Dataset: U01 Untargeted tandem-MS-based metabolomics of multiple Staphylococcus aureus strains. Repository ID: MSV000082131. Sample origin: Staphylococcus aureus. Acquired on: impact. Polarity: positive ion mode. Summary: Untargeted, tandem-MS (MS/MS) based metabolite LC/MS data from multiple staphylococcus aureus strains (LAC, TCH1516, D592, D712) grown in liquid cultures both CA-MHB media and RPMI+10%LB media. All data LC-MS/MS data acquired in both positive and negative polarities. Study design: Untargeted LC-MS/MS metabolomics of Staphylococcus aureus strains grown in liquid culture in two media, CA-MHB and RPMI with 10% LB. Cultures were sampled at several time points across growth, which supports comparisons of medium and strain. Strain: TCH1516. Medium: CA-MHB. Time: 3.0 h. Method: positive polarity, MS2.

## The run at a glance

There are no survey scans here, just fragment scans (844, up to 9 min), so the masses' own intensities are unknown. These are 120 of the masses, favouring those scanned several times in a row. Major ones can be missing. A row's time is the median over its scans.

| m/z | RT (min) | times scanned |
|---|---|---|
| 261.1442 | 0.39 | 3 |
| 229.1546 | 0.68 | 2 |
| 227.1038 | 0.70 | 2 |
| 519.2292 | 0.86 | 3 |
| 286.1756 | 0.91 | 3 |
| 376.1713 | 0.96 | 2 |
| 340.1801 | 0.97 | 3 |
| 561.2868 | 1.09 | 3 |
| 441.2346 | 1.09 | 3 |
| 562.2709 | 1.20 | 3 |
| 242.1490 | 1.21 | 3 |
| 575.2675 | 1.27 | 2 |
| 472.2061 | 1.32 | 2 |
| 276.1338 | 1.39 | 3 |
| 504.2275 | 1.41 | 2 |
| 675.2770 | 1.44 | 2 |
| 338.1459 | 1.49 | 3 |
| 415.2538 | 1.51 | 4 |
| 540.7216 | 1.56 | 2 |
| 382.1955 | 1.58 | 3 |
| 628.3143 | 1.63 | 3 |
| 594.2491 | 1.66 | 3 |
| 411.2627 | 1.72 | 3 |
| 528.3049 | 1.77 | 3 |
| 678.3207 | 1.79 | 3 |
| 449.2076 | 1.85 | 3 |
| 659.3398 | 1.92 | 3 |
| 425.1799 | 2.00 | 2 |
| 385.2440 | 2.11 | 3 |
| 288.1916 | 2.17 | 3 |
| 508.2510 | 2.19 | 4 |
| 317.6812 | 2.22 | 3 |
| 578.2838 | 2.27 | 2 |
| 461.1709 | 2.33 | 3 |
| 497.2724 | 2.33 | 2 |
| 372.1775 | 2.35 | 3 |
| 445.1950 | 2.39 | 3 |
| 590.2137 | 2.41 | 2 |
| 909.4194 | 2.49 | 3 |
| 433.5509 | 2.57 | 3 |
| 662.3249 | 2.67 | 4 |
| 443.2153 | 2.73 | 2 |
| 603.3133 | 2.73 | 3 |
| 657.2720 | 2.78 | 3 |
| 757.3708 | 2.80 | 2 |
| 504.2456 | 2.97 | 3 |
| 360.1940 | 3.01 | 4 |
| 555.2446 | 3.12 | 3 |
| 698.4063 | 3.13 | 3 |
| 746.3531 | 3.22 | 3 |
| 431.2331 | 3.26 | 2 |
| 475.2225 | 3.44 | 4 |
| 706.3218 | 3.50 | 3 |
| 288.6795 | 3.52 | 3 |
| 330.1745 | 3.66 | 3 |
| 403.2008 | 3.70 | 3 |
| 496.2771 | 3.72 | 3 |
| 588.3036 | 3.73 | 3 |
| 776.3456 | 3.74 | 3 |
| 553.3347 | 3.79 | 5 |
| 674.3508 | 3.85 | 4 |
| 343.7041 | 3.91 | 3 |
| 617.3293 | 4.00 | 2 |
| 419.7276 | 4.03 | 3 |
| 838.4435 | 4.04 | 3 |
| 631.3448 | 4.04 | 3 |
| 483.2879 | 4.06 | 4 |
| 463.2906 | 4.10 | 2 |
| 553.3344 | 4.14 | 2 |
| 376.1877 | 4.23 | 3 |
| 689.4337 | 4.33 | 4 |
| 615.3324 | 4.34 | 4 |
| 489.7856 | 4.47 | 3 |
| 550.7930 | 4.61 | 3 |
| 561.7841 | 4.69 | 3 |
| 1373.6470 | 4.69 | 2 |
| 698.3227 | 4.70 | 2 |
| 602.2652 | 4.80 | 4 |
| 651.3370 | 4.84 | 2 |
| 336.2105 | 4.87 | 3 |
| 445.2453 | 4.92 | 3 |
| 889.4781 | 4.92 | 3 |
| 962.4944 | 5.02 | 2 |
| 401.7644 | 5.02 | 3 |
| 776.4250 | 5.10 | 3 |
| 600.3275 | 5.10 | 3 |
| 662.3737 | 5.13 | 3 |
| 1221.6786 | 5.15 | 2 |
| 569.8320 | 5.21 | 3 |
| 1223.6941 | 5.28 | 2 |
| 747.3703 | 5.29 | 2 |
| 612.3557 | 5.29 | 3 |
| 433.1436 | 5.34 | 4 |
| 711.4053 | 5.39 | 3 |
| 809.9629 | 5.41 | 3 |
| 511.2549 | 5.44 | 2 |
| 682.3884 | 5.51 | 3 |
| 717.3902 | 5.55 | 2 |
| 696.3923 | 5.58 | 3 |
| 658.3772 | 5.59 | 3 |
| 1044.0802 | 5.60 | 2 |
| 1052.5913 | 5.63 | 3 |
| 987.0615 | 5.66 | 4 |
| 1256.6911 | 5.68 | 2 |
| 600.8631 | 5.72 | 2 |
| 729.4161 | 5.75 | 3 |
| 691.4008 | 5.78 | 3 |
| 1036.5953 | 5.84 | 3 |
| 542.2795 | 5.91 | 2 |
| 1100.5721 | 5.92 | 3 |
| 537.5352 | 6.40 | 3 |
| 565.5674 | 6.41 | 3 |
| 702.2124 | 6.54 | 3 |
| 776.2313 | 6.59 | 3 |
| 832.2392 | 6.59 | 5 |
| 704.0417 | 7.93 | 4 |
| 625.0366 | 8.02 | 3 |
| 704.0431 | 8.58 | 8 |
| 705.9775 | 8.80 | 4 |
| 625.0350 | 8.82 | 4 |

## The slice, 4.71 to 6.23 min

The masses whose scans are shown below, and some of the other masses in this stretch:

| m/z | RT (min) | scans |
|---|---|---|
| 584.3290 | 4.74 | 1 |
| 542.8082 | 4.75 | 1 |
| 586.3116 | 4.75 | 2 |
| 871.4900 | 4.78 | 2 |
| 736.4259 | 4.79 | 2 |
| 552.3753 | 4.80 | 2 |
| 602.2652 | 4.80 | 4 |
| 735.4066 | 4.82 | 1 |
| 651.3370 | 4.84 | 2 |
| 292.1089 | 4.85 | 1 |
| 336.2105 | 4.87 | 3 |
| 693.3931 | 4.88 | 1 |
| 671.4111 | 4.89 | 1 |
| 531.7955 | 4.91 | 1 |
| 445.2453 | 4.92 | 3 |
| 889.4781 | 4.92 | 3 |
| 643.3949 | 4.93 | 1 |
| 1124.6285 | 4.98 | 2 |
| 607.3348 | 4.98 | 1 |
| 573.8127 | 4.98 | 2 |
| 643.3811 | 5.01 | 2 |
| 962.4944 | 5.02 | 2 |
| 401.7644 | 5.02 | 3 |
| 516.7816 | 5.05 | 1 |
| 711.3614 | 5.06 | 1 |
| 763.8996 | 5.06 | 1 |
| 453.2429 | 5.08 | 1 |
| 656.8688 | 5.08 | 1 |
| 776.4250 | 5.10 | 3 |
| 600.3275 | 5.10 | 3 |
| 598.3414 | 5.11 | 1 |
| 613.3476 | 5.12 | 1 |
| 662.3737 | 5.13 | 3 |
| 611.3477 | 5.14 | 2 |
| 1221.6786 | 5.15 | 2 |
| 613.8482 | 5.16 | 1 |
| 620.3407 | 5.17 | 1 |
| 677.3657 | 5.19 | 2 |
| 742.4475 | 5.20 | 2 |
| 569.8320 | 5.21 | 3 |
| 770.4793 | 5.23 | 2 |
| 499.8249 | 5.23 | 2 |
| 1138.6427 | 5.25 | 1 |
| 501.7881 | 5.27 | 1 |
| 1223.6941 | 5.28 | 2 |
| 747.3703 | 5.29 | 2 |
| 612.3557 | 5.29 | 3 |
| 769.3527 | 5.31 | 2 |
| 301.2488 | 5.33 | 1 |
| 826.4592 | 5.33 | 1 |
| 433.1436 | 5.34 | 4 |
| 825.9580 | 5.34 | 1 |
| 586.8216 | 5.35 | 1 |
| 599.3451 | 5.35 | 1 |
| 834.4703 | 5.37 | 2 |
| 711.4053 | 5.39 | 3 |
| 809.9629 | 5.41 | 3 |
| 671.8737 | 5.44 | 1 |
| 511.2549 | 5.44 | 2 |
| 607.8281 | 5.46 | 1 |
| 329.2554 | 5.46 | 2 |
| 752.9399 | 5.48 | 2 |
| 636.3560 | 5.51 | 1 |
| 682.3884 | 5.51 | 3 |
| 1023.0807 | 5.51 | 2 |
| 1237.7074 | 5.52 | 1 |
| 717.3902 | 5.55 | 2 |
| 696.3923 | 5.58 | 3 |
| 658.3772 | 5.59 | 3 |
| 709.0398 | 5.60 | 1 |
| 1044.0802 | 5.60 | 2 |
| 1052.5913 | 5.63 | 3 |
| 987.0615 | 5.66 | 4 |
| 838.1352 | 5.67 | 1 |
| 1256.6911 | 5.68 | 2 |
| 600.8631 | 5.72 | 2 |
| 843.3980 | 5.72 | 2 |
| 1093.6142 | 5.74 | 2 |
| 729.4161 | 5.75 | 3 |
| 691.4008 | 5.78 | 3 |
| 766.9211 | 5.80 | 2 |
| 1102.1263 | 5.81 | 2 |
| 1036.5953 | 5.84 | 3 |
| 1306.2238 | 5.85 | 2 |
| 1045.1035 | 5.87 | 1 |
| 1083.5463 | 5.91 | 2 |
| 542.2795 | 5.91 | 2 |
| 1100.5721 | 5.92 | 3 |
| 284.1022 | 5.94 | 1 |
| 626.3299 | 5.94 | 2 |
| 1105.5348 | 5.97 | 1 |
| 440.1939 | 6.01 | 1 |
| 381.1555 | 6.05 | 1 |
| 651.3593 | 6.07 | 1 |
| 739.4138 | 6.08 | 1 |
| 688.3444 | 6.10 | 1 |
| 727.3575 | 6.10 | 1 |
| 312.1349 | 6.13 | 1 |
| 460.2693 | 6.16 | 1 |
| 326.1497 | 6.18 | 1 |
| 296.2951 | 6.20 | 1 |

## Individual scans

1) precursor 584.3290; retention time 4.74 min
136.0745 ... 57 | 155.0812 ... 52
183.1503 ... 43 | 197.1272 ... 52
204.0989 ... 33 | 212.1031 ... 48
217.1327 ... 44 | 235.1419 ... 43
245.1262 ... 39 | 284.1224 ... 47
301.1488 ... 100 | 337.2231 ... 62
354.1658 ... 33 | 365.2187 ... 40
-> Unknown.

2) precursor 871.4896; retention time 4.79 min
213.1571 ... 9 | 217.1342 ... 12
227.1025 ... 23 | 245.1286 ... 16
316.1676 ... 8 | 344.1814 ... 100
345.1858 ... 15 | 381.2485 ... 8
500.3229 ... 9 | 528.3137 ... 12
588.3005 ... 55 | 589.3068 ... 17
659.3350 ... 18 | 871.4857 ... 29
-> Likely formula C43H66N8O11 ([M+H]+, ion C43H67N8O11+).
Peak formulas, by exact mass: 871.4857 C43H67N8O11+ (precursor); 217.1342 C13H17N2O+

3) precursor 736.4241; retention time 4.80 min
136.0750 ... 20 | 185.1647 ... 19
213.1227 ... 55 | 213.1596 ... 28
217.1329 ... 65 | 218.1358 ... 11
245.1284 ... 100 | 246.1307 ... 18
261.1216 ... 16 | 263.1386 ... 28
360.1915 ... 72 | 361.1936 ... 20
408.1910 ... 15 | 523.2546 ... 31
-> Unassigned.

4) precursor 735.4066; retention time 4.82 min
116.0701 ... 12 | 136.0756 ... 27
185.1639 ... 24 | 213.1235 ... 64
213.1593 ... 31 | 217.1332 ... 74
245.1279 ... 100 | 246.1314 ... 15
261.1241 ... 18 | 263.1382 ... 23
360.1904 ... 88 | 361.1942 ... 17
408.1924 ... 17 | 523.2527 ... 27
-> [M+H]+ of C39H54N6O8; a weak lead is CC(C)CC(N)C(=O)NC(C(=O)NC(Cc1ccc(O)cc1)C(=O)N1CCCC1C(=O)NC(Cc1ccccc1)C(=O)N1CCCC1C(=O)O)C(C)C or something close to it. Likely class: Polypeptides.
Peak formulas, by exact mass: 360.1904 C19H26N3O4+; 263.1382 C14H19N2O3+; 245.1279 C14H17N2O2+; 217.1332 C13H17N2O+; 213.1593 C11H21N2O2+; 213.1235 C10H17N2O3+; 185.1639 C10H21N2O+; 136.0756 C8H10NO+; 116.0701 C5H10NO2+
Chance of each structure for C39H54N6O8 [M+H]+: CC(C)CC(N)C(=O)NC(C(=O)NC(Cc1ccc(O)cc1)C(=O)N1CCCC1C(=O)NC(Cc1ccccc1)C(=O)N1CCCC1C(=O)O)C(C)C: 0.38; CCC(C)C(NC(=O)C(N)C(C)C)C(=O)NC(Cc1ccc(O)cc1)C(=O)N1CCCC1C(=O)NC(Cc1ccccc1)C(=O)N1CCCC1C(=O)O (in silico): 0.03; something else: 0.59

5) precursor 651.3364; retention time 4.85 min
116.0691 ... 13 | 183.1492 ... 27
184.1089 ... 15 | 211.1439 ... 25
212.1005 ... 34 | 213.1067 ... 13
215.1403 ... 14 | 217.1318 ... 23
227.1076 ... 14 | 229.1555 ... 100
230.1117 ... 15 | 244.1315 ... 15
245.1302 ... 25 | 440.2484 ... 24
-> Likely formula C30H46N6O10 ([M+H]+, ion C30H47N6O10+). This scan alone may not settle the call.
Peak formulas, by exact mass: 245.1302 C19H17+; 244.1315 C15H18NO2+; 230.1117 C9H16N3O4+; 217.1318 C13H17N2O+; 211.1439 C11H19N2O2+; 183.1492 C10H19N2O+; 116.0691 C5H10NO2+

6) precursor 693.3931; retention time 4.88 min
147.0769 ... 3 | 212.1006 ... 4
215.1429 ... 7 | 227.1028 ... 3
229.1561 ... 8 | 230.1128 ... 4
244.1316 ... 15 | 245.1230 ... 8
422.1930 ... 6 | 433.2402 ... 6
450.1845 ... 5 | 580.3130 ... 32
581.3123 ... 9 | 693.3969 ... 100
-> [M+Na]+ of C35H54N6O7; a weak lead is CC(C)CC(NC(=O)C(Cc1ccccc1)NC(=O)C1CCCN1C(=O)C1CCCN1C(=O)C(NC(=O)C(N)C(C)C)C(C)C)C(=O)O or something close to it. Likely class: Polypeptides. This ion alone may not settle the call.
Peak formulas, by exact mass: 693.3969 C35H54N6NaO7+ (precursor); 581.3123 C31H46N2NaO7+; 450.1845 C24H29NNaO6+; 215.1429 C15H19O+

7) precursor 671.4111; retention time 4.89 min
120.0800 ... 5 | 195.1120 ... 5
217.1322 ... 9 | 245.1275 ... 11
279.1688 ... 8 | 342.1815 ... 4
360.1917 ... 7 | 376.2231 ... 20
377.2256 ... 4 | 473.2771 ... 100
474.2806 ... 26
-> Appears at about the same time as scan 6, and together they fit one molecule, C35H54N6O7, as [M+Na]+ there and [M+H]+ here. [M+H]+ of C35H54N6O7; a weak lead is CC(C)CC(NC(=O)C(Cc1ccccc1)NC(=O)C1CCCN1C(=O)C1CCCN1C(=O)C(NC(=O)C(N)C(C)C)C(C)C)C(=O)O or something close to it. Likely class: Polypeptides.
Peak formulas, by exact mass: 473.2771 C25H37N4O5+; 279.1688 C15H23N2O3+; 245.1275 C14H17N2O2+; 217.1322 C13H17N2O+; 195.1120 C10H15N2O2+; 120.0800 C8H10N+

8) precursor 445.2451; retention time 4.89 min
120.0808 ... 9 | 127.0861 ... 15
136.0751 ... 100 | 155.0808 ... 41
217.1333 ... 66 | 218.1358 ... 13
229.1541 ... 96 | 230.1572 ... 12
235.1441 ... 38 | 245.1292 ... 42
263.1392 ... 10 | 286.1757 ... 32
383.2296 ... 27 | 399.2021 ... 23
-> Neutral losses: C2H6O to 399.2021. By mass alone: 120.0808 C8H10N+.

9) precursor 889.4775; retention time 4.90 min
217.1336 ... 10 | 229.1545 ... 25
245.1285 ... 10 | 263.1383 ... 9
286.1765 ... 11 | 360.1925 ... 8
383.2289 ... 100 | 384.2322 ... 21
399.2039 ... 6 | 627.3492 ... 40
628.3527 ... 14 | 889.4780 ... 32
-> [M+H]+ of C46H64N8O10; a weak lead is CCC(C)C(NC(=O)C1CCCN1C(=O)CNC(=O)C1CCCN1C(=O)C(Cc1ccccc1)NC(=O)C1CCCN1C(=O)C(Cc1ccc(O)cc1)NC(=O)C(N)C(C)C)C(=O)O or something close to it. Likely class: Carboxylic acids and derivatives.
Peak formulas, by exact mass: 889.4780 C46H65N8O10+ (precursor); 263.1383 C14H19N2O3+; 229.1545 C11H21N2O3+; 217.1336 C13H17N2O+
Chance of each structure for C46H64N8O10 [M+H]+: CCC(C)C(NC(=O)C1CCCN1C(=O)CNC(=O)C1CCCN1C(=O)C(Cc1ccccc1)NC(=O)C1CCCN1C(=O)C(Cc1ccc(O)cc1)NC(=O)C(N)C(C)C)C(=O)O: 0.38; something else: 0.62

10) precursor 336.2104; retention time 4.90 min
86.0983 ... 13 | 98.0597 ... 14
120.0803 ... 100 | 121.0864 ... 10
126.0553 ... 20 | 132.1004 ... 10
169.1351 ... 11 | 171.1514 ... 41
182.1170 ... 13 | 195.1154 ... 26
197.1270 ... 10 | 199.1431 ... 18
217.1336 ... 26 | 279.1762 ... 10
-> By mass alone: 126.0553 C6H8NO2+, 120.0803 C8H10N+.

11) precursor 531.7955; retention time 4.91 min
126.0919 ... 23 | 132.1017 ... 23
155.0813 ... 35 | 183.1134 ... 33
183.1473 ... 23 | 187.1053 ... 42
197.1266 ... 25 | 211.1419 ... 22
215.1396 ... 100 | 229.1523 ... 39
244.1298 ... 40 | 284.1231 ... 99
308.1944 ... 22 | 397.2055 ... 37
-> By mass alone: 126.0919 C7H12NO+.

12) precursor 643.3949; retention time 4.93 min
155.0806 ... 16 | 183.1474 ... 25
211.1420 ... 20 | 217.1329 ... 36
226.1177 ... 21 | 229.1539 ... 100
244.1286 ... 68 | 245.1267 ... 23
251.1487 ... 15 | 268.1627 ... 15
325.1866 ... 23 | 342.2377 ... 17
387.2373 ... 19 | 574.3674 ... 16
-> Unassigned.

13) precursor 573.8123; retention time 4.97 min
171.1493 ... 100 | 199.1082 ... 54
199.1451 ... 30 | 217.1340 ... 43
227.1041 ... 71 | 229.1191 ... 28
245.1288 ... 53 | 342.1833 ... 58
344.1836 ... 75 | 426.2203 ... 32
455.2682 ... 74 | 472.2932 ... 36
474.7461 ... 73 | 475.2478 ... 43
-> By mass alone: 171.1493 C9H19N2O+.

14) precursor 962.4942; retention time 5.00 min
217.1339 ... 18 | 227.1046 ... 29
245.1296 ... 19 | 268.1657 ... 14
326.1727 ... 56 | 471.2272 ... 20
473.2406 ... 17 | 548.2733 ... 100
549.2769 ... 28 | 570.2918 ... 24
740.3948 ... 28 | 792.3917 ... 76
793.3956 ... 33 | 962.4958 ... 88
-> Likely formula C48H67N9O12 ([M+H]+, ion C48H68N9O12+). Likely class: Carboxylic acids and derivatives.
Peak formulas, by exact mass: 962.4958 C48H68N9O12+ (precursor); 217.1339 C13H17N2O+
Chance of each structure for C48H67N9O12 [M+H]+: CC(NC(=O)C(N)C(C)C)C(=O)N1CCCC1C(=O)NC(Cc1ccccc1)C(=O)N1CCCC1C(=O)NC(CCC(=O)O)C(=O)NC(C(=O)NC(Cc1ccccc1)C(=O)NCC(=O)O)C(C)C (in silico): 0.14; something else: 0.86

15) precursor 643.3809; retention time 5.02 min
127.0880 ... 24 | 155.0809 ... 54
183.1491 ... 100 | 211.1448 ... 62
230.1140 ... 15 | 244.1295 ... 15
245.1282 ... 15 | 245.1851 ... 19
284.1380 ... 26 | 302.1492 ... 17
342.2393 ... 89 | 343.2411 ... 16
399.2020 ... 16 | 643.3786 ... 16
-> Likely formula C33H50N6O7 ([M+H]+, ion C33H51N6O7+). Likely class: Polypeptides.
Peak formulas, by exact mass: 643.3786 C33H51N6O7+ (precursor); 399.2020 C21H27N4O4+; 302.1492 C16H20N3O3+; 284.1380 C16H18N3O2+; 245.1851 C12H25N2O3+; 245.1282 C14H17N2O2+; 211.1448 C11H19N2O2+; 183.1491 C10H19N2O+; 155.0809 C7H11N2O2+
Chance of each structure for C33H50N6O7 [M+H]+: CCC(C)C(NC(=O)C(NC(=O)C1CCCN1C(=O)C(Cc1ccccc1)NC(=O)C1CCCN1C(=O)CN)C(C)CC)C(=O)O: 0.09; CCC(C)C(NC(=O)C1CCCN1C(=O)C(Cc1ccccc1)NC(=O)C1CCCN1C(=O)CN)C(=O)NC(CC(C)C)C(=O)O: 0.03; something else: 0.88

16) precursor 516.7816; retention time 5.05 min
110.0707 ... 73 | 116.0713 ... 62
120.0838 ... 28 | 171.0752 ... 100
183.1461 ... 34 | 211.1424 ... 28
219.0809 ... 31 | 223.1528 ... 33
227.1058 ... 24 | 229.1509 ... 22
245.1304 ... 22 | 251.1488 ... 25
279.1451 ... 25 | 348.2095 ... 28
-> By mass alone: 116.0713 C5H10NO2+.

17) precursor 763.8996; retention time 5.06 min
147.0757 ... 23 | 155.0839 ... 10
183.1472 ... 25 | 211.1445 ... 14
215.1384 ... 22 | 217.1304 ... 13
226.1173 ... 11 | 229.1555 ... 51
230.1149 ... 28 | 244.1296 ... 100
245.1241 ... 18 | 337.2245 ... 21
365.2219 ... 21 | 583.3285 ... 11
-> Unknown.

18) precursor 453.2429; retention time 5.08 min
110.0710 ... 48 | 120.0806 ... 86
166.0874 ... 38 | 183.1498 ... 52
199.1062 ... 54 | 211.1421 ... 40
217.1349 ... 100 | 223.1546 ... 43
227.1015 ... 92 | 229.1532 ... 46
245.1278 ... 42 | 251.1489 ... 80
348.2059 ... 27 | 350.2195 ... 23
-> By mass alone: 120.0806 C8H10N+.

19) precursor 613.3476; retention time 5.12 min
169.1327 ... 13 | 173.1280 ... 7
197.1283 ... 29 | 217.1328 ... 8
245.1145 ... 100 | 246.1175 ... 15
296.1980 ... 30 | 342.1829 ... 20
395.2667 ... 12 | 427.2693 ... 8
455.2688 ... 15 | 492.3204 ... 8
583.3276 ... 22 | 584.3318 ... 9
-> Tentative composition C29H49N4O10+.
Peak formulas, by exact mass: 583.3276 C28H47N4O9+ (loss of CH2O); 455.2688 C18H39N4O9+; 395.2667 C20H35N4O4+; 342.1829 C12H28N3O8+; 217.1328 C13H17N2O+; 197.1283 C10H17N2O2+; 173.1280 C8H17N2O2+; 169.1327 C9H17N2O+

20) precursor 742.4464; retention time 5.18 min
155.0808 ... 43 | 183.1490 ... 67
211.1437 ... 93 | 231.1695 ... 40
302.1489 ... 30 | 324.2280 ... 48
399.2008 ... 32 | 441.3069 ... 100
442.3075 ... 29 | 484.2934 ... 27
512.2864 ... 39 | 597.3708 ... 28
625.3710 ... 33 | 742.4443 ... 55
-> [M+H]+ of C38H59N7O8; a weak lead is CCC(C)C(NC(=O)C(NC(=O)C1CCCN1C(=O)C(Cc1ccccc1)NC(=O)C1CCCN1C(=O)CN)C(C)CC)C(=O)NC(C(=O)O)C(C)C or something close to it. Likely class: Polypeptides.
Peak formulas, by exact mass: 742.4443 C38H60N7O8+ (precursor); 512.2864 C27H38N5O5+; 302.1489 C16H20N3O3+; 231.1695 C11H23N2O3+; 211.1437 C11H19N2O2+; 183.1490 C10H19N2O+; 155.0808 C7H11N2O2+
Chance of each structure for C38H59N7O8 [M+H]+: CCC(C)C(NC(=O)C(NC(=O)C1CCCN1C(=O)C(Cc1ccccc1)NC(=O)C1CCCN1C(=O)CN)C(C)CC)C(=O)NC(C(=O)O)C(C)C: 0.42; CCC(C)C(NC(=O)C1CCCN1C(=O)C(Cc1ccccc1)NC(=O)C1CCCN1C(=O)CN)C(=O)NC(CC(C)C)C(=O)NC(C(=O)O)C(C)C: 0.12; something else: 0.46

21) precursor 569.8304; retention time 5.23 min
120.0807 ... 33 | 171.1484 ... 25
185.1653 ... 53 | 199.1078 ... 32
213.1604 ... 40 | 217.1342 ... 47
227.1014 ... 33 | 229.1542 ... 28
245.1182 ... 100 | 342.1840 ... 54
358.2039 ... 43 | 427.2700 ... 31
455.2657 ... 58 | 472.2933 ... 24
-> By mass alone: 120.0807 C8H10N+.

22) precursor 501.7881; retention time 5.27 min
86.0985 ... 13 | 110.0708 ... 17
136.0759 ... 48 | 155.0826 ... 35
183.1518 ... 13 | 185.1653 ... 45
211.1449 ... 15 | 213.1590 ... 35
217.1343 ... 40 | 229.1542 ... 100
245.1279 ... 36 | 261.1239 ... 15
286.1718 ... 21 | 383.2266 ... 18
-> By mass alone: 136.0759 C8H10NO+.

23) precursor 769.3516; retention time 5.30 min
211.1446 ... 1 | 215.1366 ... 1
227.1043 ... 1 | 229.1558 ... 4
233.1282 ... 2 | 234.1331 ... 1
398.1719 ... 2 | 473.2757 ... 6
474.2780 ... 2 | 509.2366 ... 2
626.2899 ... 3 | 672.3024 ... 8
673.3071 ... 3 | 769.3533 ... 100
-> Likely formula C39H50N6O9 ([M+Na]+, ion C39H50N6NaO9+). Likely class: Polypeptides. This ion alone may not settle the call.

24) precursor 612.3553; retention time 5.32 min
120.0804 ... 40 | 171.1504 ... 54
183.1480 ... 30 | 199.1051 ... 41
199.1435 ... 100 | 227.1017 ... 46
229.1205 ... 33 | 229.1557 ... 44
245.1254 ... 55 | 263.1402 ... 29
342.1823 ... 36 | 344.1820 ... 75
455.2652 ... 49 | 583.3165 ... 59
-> By mass alone: 120.0804 C8H10N+.

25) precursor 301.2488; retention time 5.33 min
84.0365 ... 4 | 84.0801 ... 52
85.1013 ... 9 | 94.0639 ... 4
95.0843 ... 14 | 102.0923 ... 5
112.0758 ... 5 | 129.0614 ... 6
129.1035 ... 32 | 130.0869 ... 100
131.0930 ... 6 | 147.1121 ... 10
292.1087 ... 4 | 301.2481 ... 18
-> [M+H]+ of C16H32N2O3; best candidate, uncertain: Lys-C10:0, CCCCCCCCCC(=O)NC(CCCCN)C(=O)O.
Peak formulas, by exact mass: 301.2481 C16H33N2O3+ (precursor); 147.1121 C6H15N2O2+; 130.0869 C6H12NO2+; 112.0758 C6H10NO+; 95.0843 C7H11+; 94.0639 C6H8N+; 85.1013 C6H13+; 84.0801 C5H10N+
Chance of each structure for C16H32N2O3 [M+H]+: Lys-C10:0, CCCCCCCCCC(=O)NC(CCCCN)C(=O)O: 0.63; something else: 0.37

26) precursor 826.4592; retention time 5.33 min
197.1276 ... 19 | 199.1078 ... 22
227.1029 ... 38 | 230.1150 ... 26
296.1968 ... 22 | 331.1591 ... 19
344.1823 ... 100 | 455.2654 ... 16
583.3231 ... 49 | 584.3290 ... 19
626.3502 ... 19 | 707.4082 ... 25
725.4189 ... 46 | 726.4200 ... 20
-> Unknown.

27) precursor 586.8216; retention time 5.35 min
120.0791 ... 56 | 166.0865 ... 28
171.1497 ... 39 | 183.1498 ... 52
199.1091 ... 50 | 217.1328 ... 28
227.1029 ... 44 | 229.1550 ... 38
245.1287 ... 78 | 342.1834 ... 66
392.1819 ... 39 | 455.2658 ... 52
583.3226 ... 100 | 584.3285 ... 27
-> By mass alone: 171.1497 C9H19N2O+.

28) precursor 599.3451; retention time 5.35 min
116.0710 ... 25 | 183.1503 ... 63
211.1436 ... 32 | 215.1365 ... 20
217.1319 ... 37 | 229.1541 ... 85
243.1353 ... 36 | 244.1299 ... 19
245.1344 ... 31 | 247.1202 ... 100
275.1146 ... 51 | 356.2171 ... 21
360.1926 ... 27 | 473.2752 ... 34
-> By mass alone: 116.0710 C5H10NO2+.

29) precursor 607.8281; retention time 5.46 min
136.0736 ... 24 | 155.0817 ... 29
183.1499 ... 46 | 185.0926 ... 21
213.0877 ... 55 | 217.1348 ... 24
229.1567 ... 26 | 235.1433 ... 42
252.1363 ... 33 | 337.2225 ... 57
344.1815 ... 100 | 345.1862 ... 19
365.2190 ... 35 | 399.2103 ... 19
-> No annotation.

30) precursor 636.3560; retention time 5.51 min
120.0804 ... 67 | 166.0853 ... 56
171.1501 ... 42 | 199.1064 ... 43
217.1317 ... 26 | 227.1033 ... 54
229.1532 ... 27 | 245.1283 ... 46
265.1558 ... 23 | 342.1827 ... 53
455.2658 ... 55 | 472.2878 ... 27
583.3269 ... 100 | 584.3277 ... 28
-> By mass alone: 120.0804 C8H10N+.

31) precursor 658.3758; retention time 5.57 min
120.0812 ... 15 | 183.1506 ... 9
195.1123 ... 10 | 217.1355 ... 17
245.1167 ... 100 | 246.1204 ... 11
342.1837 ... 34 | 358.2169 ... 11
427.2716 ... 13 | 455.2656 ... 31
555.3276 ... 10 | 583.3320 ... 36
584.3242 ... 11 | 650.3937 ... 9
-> By mass alone: 120.0812 C8H10N+.

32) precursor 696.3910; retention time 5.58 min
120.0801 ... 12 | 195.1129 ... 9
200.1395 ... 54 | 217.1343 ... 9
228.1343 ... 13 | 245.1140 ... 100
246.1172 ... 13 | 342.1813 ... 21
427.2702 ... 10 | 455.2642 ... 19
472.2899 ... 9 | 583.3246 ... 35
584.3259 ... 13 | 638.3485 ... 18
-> By mass alone: 120.0801 C8H10N+.

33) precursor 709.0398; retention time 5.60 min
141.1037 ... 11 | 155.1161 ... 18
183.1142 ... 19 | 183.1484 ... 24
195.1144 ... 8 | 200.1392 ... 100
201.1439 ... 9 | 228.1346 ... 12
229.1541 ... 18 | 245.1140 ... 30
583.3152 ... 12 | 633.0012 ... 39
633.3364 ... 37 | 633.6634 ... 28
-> Not annotated.

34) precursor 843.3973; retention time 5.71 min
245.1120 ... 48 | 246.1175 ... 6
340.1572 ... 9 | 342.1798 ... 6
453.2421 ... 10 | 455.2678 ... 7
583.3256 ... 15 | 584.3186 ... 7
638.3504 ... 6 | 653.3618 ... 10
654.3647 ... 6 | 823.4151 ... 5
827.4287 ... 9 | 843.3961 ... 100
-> Tentative composition C41H56N8NaO10+. This ion alone may not settle the call.

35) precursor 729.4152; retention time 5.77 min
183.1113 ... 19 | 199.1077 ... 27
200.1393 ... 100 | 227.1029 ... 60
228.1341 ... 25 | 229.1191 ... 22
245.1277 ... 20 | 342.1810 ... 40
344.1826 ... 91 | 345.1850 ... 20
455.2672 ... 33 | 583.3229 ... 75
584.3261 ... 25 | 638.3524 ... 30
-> Neutral losses: C3H9NO2 to 638.3524.

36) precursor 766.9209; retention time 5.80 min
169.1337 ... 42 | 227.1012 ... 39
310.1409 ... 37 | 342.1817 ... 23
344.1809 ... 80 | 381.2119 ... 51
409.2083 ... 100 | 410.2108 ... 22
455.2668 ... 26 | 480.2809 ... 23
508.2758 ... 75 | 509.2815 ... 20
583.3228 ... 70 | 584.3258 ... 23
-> By mass alone: 169.1337 C9H17N2O+.

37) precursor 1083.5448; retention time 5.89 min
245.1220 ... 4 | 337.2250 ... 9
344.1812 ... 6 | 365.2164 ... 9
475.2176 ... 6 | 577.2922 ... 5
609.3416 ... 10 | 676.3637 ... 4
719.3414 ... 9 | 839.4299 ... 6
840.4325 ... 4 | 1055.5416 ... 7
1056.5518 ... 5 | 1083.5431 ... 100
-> Tentative composition C55H75N10O13+.
Peak formulas, by exact mass: 1083.5431 C55H75N10O13+ (precursor); 337.2250 C22H29N2O+

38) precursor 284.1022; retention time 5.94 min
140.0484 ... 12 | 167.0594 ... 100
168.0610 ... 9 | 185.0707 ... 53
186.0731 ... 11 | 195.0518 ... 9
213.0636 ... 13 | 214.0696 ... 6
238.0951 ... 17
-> [M+H]+ of C15H13N3O3; best candidate, uncertain: 2-(9H-pyrido[3,4-b]indole-3-carbonylamino)propanoic acid, CC(NC(=O)c1cc2c(cn1)[nH]c1ccccc12)C(=O)O. Likely class: Indoles and derivatives.
Peak formulas, by exact mass: 238.0951 C14H12N3O+ (loss of CH2O2); 213.0636 C12H9N2O2+ (loss of C3H5NO); 185.0707 C11H9N2O+ (loss of C4H5NO2); 167.0594 C11H7N2+; 140.0484 C10H6N+
Chance of each structure for C15H13N3O3 [M+H]+: 2-(9H-pyrido[3,4-b]indole-3-carbonylamino)propanoic acid, CC(NC(=O)c1cc2c(cn1)[nH]c1ccccc12)C(=O)O: 0.51; CC(NC(=O)c1nccc2c1[nH]c1ccccc12)C(=O)O (in silico): 0.08; something else: 0.41

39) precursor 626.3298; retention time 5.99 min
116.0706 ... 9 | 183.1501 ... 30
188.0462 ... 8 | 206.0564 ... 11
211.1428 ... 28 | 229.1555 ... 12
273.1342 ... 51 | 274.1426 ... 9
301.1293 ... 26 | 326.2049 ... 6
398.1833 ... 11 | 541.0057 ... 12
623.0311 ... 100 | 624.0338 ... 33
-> Likely formula C31H43N7O7 ([M+H]+, ion C31H44N7O7+).

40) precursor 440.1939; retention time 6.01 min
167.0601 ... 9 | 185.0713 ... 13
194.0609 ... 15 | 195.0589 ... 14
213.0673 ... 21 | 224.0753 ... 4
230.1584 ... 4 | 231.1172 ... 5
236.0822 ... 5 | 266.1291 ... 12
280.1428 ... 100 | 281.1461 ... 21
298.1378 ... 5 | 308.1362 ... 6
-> Likely formula C22H25N5O5 ([M+H]+, ion C22H26N5O5+).
Peak formulas, by exact mass: 298.1378 C13H20N3O5+; 280.1428 C17H18N3O+; 231.1172 C18H15+; 224.0753 C8H10N5O3+; 213.0673 C17H9+; 185.0713 C11H9N2O+; 167.0601 C11H7N2+
Chance of each structure for C22H25N5O5 [M+H]+: CC(C)CC(NC(=O)c1cc2c(cn1)[nH]c1ccccc12)C(=O)NC(CC(N)=O)C(=O)O (in silico): 0.18; something else: 0.82

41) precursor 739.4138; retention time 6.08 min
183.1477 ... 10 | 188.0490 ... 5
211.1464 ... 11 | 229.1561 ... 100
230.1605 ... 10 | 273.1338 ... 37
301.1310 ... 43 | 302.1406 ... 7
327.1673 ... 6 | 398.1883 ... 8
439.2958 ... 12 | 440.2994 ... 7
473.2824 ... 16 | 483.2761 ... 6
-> Likely formula C37H54N8O8 ([M+H]+, ion C37H55N8O8+).
Peak formulas, by exact mass: 301.1310 C20H17N2O+; 211.1464 C16H19+; 183.1477 C10H19N2O+

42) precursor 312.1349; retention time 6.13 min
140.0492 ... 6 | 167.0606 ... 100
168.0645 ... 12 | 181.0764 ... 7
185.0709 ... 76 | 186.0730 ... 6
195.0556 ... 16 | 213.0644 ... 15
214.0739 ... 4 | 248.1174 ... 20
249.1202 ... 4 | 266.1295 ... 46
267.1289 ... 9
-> [M+H]+ of C17H17N3O3; best candidate, uncertain: CC(C)C(NC(=O)c1cc2c(cn1)[nH]c1ccccc12)C(=O)O.
Peak formulas, by exact mass: 266.1295 C16H16N3O+ (loss of CH2O2); 248.1174 C16H14N3+ (loss of CH2O2 + H2O); 213.0644 C12H9N2O2+ (loss of C5H9NO); 195.0556 C12H7N2O+; 185.0709 C11H9N2O+; 181.0764 C12H9N2+; 167.0606 C11H7N2+; 140.0492 C10H6N+
Chance of each structure for C17H17N3O3 [M+H]+: CC(C)C(NC(=O)c1cc2c(cn1)[nH]c1ccccc12)C(=O)O: 0.58; CC(C)C(NC(=O)c1nccc2c1[nH]c1ccccc12)C(=O)O (in silico): 0.05; something else: 0.37

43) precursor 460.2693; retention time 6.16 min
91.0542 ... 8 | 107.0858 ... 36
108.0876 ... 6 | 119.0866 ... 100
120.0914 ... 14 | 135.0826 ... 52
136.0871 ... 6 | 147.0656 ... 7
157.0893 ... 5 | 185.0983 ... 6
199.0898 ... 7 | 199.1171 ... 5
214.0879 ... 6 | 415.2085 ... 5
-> Ion formula C26H38NO6+; adduct and structure open. This scan alone may not settle the call.

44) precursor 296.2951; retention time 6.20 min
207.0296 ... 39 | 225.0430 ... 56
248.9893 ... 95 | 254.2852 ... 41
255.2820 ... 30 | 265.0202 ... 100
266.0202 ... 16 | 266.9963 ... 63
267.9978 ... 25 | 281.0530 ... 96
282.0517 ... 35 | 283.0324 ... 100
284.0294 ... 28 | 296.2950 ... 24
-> Neutral losses: C2H2O to 254.2852.

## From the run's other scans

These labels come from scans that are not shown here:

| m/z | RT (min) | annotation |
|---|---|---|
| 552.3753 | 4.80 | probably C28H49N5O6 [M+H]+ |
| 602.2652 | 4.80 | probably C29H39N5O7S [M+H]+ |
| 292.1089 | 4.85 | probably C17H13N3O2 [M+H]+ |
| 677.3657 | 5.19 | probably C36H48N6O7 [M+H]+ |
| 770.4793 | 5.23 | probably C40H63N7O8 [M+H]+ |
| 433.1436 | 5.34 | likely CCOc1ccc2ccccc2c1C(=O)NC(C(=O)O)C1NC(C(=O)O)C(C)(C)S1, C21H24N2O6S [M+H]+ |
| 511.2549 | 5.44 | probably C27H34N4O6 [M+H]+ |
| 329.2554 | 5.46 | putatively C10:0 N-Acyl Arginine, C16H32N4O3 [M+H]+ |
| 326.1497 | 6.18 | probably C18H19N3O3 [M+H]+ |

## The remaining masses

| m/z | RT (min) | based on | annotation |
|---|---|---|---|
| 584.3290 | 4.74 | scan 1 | unlabelled |
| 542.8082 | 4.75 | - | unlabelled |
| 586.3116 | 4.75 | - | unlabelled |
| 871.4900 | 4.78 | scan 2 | probably C43H66N8O11 [M+H]+ |
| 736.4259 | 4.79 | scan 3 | unlabelled |
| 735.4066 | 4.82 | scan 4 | tentatively CC(C)CC(N)C(=O)NC(C(=O)NC(Cc1ccc(O)cc1)C(=O)N1CCCC1C(=O)NC(Cc1ccccc1)C(=O)N1CCCC1C(=O)O)C(C)C or an isomer, C39H54N6O8 [M+H]+ |
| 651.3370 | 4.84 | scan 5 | probably C30H46N6O10 [M+H]+ |
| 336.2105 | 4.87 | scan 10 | unlabelled |
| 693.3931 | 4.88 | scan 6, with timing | probably [M+Na]+ of the molecule that gives 671.4111 (C35H54N6O7) |
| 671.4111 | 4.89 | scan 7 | tentatively CC(C)CC(NC(=O)C(Cc1ccccc1)NC(=O)C1CCCN1C(=O)C1CCCN1C(=O)C(NC(=O)C(N)C(C)C)C(C)C)C(=O)O or an isomer, C35H54N6O7 [M+H]+ |
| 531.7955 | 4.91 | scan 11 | unlabelled |
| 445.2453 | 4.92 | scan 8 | unlabelled |
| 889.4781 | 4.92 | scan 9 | tentatively CCC(C)C(NC(=O)C1CCCN1C(=O)CNC(=O)C1CCCN1C(=O)C(Cc1ccccc1)NC(=O)C1CCCN1C(=O)C(Cc1ccc(O)cc1)NC(=O)C(N)C(C)C)C(=O)O or an isomer, C46H64N8O10 [M+H]+ |
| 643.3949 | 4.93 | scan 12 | unlabelled |
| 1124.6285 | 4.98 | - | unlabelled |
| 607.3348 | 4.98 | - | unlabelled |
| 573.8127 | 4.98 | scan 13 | unlabelled |
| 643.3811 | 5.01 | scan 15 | probably C33H50N6O7 [M+H]+ |
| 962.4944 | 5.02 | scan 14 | probably C48H67N9O12 [M+H]+ |
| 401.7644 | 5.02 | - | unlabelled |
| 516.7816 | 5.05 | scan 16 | unlabelled |
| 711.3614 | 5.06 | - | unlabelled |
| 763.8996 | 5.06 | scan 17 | unlabelled |
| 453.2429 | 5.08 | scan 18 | unlabelled |
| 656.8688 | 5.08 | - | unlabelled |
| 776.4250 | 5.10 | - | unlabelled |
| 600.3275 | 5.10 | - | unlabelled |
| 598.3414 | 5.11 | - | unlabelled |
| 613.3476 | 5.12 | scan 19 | tentatively C29H49N4O10+ |
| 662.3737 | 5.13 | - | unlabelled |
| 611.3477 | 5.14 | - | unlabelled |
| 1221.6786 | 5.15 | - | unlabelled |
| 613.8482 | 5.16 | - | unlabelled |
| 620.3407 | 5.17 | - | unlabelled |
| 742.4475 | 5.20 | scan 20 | tentatively CCC(C)C(NC(=O)C(NC(=O)C1CCCN1C(=O)C(Cc1ccccc1)NC(=O)C1CCCN1C(=O)CN)C(C)CC)C(=O)NC(C(=O)O)C(C)C or an isomer, C38H59N7O8 [M+H]+ |
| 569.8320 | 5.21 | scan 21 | unlabelled |
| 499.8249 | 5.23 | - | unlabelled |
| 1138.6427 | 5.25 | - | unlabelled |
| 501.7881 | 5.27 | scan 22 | unlabelled |
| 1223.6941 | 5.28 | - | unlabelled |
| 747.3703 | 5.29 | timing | probably [M+H]+ of the molecule that gives 769.3527 (C39H50N6O9) |
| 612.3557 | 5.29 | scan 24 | unlabelled |
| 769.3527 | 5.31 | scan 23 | probably C39H50N6O9 [M+Na]+ |
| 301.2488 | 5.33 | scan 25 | tentatively Lys-C10:0, C16H32N2O3 [M+H]+ |
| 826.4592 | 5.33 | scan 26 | unlabelled |
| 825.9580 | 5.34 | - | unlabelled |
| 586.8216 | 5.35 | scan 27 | unlabelled |
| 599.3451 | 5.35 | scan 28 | unlabelled |
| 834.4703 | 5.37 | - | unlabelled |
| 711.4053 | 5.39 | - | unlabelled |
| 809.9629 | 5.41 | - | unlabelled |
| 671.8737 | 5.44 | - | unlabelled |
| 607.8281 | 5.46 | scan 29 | unlabelled |
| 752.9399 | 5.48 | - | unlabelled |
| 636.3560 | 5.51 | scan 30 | unlabelled |
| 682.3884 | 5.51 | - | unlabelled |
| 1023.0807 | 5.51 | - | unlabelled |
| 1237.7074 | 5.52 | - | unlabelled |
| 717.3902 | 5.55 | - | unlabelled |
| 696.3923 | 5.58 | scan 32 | unlabelled |
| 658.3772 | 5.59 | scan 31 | unlabelled |
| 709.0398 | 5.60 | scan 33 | unlabelled |
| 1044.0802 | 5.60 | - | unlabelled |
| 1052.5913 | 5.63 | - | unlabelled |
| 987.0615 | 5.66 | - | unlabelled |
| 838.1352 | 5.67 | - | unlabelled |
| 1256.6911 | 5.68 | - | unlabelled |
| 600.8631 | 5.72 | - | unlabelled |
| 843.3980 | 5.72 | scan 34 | tentatively C41H56N8NaO10+ |
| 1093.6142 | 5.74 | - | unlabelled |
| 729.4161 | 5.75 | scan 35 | unlabelled |
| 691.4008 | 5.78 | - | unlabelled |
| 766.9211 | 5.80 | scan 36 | unlabelled |
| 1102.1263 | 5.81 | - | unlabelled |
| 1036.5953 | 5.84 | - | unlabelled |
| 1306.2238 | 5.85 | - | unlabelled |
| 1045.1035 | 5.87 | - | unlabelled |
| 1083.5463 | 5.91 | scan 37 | tentatively C55H75N10O13+ |
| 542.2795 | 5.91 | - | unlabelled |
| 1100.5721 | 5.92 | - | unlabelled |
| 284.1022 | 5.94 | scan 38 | tentatively 2-(9H-pyrido[3,4-b]indole-3-carbonylamino)propanoic acid, C15H13N3O3 [M+H]+ |
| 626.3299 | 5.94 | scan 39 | probably C31H43N7O7 [M+H]+ |
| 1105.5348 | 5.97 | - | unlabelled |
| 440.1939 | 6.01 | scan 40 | probably C22H25N5O5 [M+H]+ |
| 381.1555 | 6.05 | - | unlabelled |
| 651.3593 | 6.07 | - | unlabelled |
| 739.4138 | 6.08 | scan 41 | probably C37H54N8O8 [M+H]+ |
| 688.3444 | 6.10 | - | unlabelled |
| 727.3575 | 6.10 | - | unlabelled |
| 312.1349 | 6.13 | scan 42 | tentatively CC(C)C(NC(=O)c1cc2c(cn1)[nH]c1ccccc12)C(=O)O, C17H17N3O3 [M+H]+ |
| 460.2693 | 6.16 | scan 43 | probably C26H38NO6+ |
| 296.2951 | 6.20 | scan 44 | unlabelled |

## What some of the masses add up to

- At 4.89 min, 2 masses probably come from one molecule, tentatively CC(C)CC(NC(=O)C(Cc1ccccc1)NC(=O)C1CCCN1C(=O)C1CCCN1C(=O)C(NC(=O)C(N)C(C)C)C(C)C)C(=O)O or an isomer (C35H54N6O7): 671.4111 [M+H]+ and 693.3931 [M+Na]+.
- At 5.31 min, 2 masses probably come from one molecule, C39H50N6O9: 769.3527 [M+Na]+ and 747.3703 [M+H]+.